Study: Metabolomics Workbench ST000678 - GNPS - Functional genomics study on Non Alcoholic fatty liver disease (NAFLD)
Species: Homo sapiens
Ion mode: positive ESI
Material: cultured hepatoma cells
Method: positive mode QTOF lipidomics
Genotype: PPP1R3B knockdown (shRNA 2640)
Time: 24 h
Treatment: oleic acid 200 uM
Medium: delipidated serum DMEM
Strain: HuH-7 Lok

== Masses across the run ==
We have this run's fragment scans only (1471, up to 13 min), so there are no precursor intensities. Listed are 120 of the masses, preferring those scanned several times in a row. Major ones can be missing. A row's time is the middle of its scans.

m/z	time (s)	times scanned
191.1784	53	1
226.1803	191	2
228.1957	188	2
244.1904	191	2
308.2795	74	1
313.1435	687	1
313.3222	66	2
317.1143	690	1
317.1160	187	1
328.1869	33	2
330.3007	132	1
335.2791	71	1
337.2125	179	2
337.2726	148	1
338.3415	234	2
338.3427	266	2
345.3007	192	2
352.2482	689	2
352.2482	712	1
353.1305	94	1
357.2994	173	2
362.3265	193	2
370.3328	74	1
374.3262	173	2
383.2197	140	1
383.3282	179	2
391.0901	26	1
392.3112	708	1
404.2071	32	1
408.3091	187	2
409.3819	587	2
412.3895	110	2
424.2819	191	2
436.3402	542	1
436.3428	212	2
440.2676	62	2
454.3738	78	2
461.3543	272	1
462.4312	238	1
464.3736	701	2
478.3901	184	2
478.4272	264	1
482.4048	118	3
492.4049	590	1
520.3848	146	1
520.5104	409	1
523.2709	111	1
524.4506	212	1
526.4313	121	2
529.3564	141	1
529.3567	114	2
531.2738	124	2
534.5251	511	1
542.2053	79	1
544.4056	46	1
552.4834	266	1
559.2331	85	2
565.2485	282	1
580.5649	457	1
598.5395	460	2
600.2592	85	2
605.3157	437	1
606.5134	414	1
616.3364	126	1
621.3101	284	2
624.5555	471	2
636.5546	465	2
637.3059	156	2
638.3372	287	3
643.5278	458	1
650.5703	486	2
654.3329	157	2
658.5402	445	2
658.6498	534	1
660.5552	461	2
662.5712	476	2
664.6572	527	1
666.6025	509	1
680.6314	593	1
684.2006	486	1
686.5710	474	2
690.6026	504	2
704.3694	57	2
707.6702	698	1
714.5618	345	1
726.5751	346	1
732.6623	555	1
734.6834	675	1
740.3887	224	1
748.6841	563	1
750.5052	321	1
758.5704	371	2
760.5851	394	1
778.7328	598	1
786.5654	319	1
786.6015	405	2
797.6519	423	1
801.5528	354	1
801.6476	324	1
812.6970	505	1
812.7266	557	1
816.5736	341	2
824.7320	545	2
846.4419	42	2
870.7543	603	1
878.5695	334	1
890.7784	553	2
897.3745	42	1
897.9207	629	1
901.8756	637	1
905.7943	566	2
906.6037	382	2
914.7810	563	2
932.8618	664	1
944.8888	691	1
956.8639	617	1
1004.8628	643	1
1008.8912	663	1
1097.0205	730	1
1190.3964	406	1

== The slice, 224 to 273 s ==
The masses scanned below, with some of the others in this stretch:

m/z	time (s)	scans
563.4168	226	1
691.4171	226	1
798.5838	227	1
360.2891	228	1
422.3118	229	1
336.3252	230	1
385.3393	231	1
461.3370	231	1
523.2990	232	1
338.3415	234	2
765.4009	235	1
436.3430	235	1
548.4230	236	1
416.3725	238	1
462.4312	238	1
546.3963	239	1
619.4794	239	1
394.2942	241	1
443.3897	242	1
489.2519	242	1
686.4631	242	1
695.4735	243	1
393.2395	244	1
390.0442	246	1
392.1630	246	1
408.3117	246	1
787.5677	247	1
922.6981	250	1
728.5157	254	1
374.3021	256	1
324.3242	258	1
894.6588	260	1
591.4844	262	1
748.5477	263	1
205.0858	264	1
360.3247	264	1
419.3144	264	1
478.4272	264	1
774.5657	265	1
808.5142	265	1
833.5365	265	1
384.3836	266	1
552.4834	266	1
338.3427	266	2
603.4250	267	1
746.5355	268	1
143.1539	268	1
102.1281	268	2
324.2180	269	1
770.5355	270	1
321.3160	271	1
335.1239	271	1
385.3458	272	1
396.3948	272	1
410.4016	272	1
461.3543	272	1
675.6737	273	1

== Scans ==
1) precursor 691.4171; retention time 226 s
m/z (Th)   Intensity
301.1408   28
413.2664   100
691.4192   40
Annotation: Tentative composition C40H60NaO8+. This scan alone may not settle the call.
Peaks:
691.4192 precursor
301.1408 C16H22NaO4+

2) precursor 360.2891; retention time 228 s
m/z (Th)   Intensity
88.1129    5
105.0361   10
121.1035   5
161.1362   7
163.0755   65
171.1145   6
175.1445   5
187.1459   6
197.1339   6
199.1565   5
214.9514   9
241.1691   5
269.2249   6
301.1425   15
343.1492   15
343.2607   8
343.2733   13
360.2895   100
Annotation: Tentative composition C23H38NO2+.
Peaks:
360.2895 precursor
343.2607 C23H35O2+ (loss of NH3)
269.2249 C20H29+ (loss of C3H9NO2)
163.0755 C10H11O2+
88.1129 C5H14N+

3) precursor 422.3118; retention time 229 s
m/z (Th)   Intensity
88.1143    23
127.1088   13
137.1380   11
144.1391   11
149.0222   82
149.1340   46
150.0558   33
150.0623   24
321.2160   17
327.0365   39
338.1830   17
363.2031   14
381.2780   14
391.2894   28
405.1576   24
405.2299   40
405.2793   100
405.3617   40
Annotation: By mass alone: 144.1391 C8H18NO+.

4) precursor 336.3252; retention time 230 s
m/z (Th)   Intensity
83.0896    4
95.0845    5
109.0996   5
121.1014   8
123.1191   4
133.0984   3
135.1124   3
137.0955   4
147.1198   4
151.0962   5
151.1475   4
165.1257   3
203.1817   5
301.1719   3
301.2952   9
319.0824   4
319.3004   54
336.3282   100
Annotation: The ion is C22H42NO+. This scan alone may not settle the call.
Peaks:
336.3282 precursor
319.3004 C22H39O+ (loss of NH3)
151.1475 C11H19+
137.0955 C9H13O+
121.1014 C9H13+
95.0845 C7H11+

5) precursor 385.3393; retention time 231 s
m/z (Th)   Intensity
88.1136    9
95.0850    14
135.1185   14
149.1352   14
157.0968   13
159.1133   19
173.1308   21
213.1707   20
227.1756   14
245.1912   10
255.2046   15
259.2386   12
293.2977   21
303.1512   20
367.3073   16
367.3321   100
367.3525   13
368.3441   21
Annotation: Tentative composition C22H45N2O3+. This scan alone may not settle the call.
Peaks:
367.3321 C22H43N2O2+ (loss of H2O)
259.2386 C14H31N2O2+
255.2046 C14H27N2O2+
227.1756 C12H23N2O2+
159.1133 C7H15N2O2+
157.0968 C7H13N2O2+
95.0850 C7H11+

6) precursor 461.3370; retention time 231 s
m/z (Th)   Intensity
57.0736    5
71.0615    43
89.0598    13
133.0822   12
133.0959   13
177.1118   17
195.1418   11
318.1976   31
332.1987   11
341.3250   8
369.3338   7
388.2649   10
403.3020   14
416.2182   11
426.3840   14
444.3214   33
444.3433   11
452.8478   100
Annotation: By mass alone: 133.0959 C5H13N2O2+, 89.0598 C4H9O2+.

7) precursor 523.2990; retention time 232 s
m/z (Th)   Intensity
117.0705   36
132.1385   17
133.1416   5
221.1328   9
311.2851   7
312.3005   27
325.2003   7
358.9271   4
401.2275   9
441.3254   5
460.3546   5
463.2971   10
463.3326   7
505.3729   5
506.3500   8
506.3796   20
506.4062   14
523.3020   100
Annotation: By mass alone: 132.1385 C7H18NO+, 117.0705 C9H9+.

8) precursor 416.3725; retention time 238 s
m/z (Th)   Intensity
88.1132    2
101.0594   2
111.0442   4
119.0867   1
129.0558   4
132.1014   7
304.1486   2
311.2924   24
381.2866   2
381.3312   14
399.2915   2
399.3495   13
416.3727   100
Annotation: Tentative composition C24H50NO4+. Class: Fatty Acyls.
Peaks:
416.3727 precursor
399.3495 C24H47O4+ (loss of NH3)
311.2924 C20H39O2+
111.0442 C6H7O2+
101.0594 C5H9O2+

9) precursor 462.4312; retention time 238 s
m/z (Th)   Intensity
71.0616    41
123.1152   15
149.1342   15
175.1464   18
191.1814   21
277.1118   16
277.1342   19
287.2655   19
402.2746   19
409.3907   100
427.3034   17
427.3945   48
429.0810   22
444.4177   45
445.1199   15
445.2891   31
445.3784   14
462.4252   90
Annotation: Losses from the precursor: H2O + NH3 to 427.3945. Ranked ion formulas (unconfirmed): C30H56NO2+ 0.62. If right, neutral C30H55NO2, [M+H]+. If C30H56NO2+: fragment formulas: 444.4177 C30H54NO+, 427.3945 C30H51O+.

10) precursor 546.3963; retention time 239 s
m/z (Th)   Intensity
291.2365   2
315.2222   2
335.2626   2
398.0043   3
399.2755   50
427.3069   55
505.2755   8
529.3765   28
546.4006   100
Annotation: Ion C29H56NO8+, likely [M+NH4]+ of C29H52O8; structure open.
Ranked candidates for C29H52O8 [M+NH4]+:
46% CCCCCCC(=O)OCC(COC(=O)CCCC)(COC(=O)CCCC)COC(=O)CCCCCC
54% none of these
Peaks:
546.4006 precursor
529.3765 C29H53O8+ (loss of NH3)
427.3069 C24H43O6+
399.2755 C22H39O6+

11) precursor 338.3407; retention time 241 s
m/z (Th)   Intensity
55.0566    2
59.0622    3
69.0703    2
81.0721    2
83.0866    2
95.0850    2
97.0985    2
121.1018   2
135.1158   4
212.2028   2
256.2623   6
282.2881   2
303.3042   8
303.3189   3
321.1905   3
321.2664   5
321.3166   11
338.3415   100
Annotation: Tentatively the lipid FA 22:1 amide (C22H43NO, [M+H]+).
Peaks:
338.3415 precursor
321.3166 C22H41O+ (loss of NH3)
303.3042 C22H39+ (loss of H2O + NH3)
256.2623 C16H34NO+ (loss of C6H10)
135.1158 C10H15+
121.1018 C9H13+
95.0850 C7H11+
83.0866 C6H11+
69.0703 C5H9+

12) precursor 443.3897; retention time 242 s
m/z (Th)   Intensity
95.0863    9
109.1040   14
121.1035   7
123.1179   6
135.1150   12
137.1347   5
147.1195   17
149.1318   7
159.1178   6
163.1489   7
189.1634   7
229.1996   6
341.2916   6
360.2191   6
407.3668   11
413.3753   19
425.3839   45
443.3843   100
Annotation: The ion is C30H51O2+.

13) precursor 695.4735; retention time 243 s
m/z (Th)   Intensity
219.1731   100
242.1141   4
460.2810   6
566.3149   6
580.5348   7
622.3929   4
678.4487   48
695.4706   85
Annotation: Tentative composition C40H63N4O6+.
Peaks:
695.4706 precursor
678.4487 C40H60N3O6+ (loss of NH3)
242.1141 C10H16N3O4+
219.1731 C15H23O+

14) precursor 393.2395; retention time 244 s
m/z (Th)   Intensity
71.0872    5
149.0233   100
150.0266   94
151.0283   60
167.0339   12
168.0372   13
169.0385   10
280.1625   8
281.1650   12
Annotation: Ranked ion formulas (unconfirmed): C21H33N2O5+ 0.13.

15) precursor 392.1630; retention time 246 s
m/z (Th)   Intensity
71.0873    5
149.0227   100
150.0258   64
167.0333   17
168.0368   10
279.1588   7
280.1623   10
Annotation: Tentative composition C21H27ClNO4+. This spectrum alone may not be enough to confirm it.
Peaks:
279.1588 C16H23O4+
167.0333 C8H7O4+
149.0227 C8H5O3+

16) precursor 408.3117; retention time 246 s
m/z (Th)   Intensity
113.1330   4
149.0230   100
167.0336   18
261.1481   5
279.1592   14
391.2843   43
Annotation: Ion C24H42NO4+, likely [M+NH4]+ of C24H38O4; structure open. Class: Benzene and substituted derivatives.
Peaks:
391.2843 C24H39O4+ (loss of NH3)
279.1592 C16H23O4+
167.0336 C8H7O4+
149.0230 C8H5O3+
113.1330 C8H17+

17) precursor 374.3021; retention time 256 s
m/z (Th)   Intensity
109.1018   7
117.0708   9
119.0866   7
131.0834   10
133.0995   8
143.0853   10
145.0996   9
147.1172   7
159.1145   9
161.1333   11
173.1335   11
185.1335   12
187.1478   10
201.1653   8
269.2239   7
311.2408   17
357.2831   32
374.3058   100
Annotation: Tentative composition C24H40NO2+.

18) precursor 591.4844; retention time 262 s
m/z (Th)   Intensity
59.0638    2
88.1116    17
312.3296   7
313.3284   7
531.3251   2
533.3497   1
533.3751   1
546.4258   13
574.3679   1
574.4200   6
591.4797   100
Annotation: Losses from the precursor: C2H7N to 546.4258. By mass alone: 88.1116 C5H14N+.

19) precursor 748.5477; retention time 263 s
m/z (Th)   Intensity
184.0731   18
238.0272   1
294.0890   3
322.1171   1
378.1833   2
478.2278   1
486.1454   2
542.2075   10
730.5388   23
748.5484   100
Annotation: Tentatively the lipid PS O-34:1 (C40H78NO9P, [M+H]+).
Peaks:
748.5484 precursor
730.5388 C40H77NO8P+ (loss of H2O)
184.0731 C5H15NO4P+

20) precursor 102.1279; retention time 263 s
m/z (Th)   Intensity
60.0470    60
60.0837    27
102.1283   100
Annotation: Tentative composition C6H16N+.

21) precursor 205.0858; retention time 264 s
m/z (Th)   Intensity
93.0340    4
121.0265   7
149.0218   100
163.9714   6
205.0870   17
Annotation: Tentative composition C12H13O3+. This spectrum alone may not be enough to confirm it. Much of the strong signal is not assigned to this ion.

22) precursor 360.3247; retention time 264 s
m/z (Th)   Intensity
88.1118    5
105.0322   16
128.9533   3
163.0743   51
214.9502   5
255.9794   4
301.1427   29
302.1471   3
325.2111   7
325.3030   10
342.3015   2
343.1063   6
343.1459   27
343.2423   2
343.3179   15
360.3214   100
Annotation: The ion is C22H43NNaO+. Another ion of the same compound would help confirm this.

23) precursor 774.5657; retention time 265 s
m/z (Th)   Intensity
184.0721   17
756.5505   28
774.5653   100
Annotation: Probably PC 34:2;O, C42H80NO9P, as [M+H]+.
Peaks:
774.5653 precursor
756.5505 C42H79NO8P+ (loss of H2O)
184.0721 C5H15NO4P+

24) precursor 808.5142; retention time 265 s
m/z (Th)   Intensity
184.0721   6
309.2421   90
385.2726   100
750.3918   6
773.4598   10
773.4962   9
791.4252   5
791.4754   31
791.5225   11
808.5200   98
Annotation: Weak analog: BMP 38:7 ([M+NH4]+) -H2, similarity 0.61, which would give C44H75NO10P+.

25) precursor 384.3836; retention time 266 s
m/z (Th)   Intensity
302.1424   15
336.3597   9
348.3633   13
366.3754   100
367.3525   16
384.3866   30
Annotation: Losses from the precursor: 2 H2O to 348.3633. Ranked ion formulas (unconfirmed): C24H50NO2+ 0.95. If right, neutral C24H49NO2, [M+H]+. If C24H50NO2+: fragments: 366.3754 C24H48NO+, 348.3633 C24H46N+, 336.3597 C23H46N+.

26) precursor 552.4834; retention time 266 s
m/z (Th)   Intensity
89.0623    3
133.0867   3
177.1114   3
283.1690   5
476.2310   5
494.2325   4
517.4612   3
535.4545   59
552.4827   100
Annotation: Ion C30H66NO7+, likely [M+NH4]+ of C30H62O7; structure open. This scan alone may not settle the call.
Ranked candidates for C30H62O7 [M+NH4]+:
39% CCCCCCCCCCCCCCCCCCOCCOCCOCCOCCOCCOCCO
61% none of these
Peaks:
552.4827 precursor
535.4545 C30H63O7+ (loss of NH3)

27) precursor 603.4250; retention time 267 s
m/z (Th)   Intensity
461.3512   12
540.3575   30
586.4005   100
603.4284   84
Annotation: Losses from the precursor: NH3 to 586.4005. Ranked ion formulas (unconfirmed): C37H55N4O3+ 0.17.

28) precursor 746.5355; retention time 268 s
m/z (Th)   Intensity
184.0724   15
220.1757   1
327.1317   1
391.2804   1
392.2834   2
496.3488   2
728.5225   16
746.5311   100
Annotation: Probably PC 32:2;O, C40H76NO9P, as [M+H]+.
Peaks:
746.5311 precursor
728.5225 C40H75NO8P+ (loss of H2O)
184.0724 C5H15NO4P+

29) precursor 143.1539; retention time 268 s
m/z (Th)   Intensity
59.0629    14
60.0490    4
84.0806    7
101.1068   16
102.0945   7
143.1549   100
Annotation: Ion C8H19N2+, likely [M+H]+ of C8H18N2; structure open.

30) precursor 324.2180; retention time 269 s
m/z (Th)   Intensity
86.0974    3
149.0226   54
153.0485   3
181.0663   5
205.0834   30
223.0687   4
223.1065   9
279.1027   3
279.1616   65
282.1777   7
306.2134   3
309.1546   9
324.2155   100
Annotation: Tentative composition C18H30NO4+. This spectrum alone may not be enough to confirm it.

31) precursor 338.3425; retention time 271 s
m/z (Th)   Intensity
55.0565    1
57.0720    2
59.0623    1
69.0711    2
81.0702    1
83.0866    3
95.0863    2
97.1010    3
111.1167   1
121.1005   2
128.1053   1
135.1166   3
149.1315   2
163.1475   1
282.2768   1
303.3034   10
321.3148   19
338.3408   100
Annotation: The ion is C22H44NO+. Class: Fatty Acyls.
Peaks:
338.3408 precursor
321.3148 C22H41O+ (loss of NH3)
303.3034 C22H39+ (loss of H2O + NH3)
163.1475 C12H19+
149.1315 C11H17+
135.1166 C10H15+
121.1005 C9H13+
111.1167 C8H15+
97.1010 C7H13+
95.0863 C7H11+
83.0866 C6H11+
81.0702 C6H9+

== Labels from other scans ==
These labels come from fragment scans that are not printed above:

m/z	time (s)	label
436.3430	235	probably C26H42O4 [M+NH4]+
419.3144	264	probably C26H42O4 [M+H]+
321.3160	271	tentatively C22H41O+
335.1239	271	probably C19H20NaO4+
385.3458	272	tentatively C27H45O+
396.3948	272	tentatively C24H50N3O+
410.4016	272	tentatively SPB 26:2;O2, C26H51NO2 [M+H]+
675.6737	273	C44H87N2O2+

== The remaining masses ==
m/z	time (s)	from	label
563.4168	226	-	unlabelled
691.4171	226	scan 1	tentatively C40H60NaO8+
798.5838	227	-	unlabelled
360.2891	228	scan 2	tentatively C23H38NO2+
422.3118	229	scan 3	unlabelled
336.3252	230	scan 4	probably C22H42NO+
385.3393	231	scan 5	tentatively C22H45N2O3+
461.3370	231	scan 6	unlabelled
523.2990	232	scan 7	unlabelled
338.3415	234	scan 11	tentatively FA 22:1 amide, C22H43NO [M+H]+, usually a lab contaminant
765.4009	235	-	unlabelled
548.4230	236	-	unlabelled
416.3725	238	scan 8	tentatively C24H50NO4+
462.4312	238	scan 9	unlabelled
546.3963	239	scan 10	probably C29H52O8 [M+NH4]+
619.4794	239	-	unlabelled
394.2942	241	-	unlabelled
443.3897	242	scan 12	probably C30H51O2+
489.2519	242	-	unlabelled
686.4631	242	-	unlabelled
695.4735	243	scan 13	tentatively C40H63N4O6+
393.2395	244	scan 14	unlabelled
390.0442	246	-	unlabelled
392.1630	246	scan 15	tentatively C21H27ClNO4+
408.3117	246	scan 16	probably C24H38O4 [M+NH4]+
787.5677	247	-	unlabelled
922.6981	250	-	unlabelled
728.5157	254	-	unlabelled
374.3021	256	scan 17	tentatively C24H40NO2+
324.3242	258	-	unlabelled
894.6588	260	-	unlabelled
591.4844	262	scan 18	unlabelled
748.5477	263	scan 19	tentatively PS O-34:1, C40H78NO9P [M+H]+
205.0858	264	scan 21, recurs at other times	tentatively C12H13O3+ (the spectrum may be mixed) (perhaps background, or a peak's tail)
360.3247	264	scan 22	probably C22H43NNaO+
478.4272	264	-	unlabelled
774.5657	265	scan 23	likely PC 34:2;O, C42H80NO9P [M+H]+
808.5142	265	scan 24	unlabelled
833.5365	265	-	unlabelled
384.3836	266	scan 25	unlabelled
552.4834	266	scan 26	probably C30H62O7 [M+NH4]+
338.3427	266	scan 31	C22H44NO+
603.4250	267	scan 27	unlabelled
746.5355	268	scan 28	likely PC 32:2;O, C40H76NO9P [M+H]+
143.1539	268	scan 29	probably C8H18N2 [M+H]+
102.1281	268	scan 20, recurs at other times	tentatively C6H16N+ (perhaps background, or a peak's tail)
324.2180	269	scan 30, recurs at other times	tentatively C18H30NO4+ (perhaps background, or a peak's tail)
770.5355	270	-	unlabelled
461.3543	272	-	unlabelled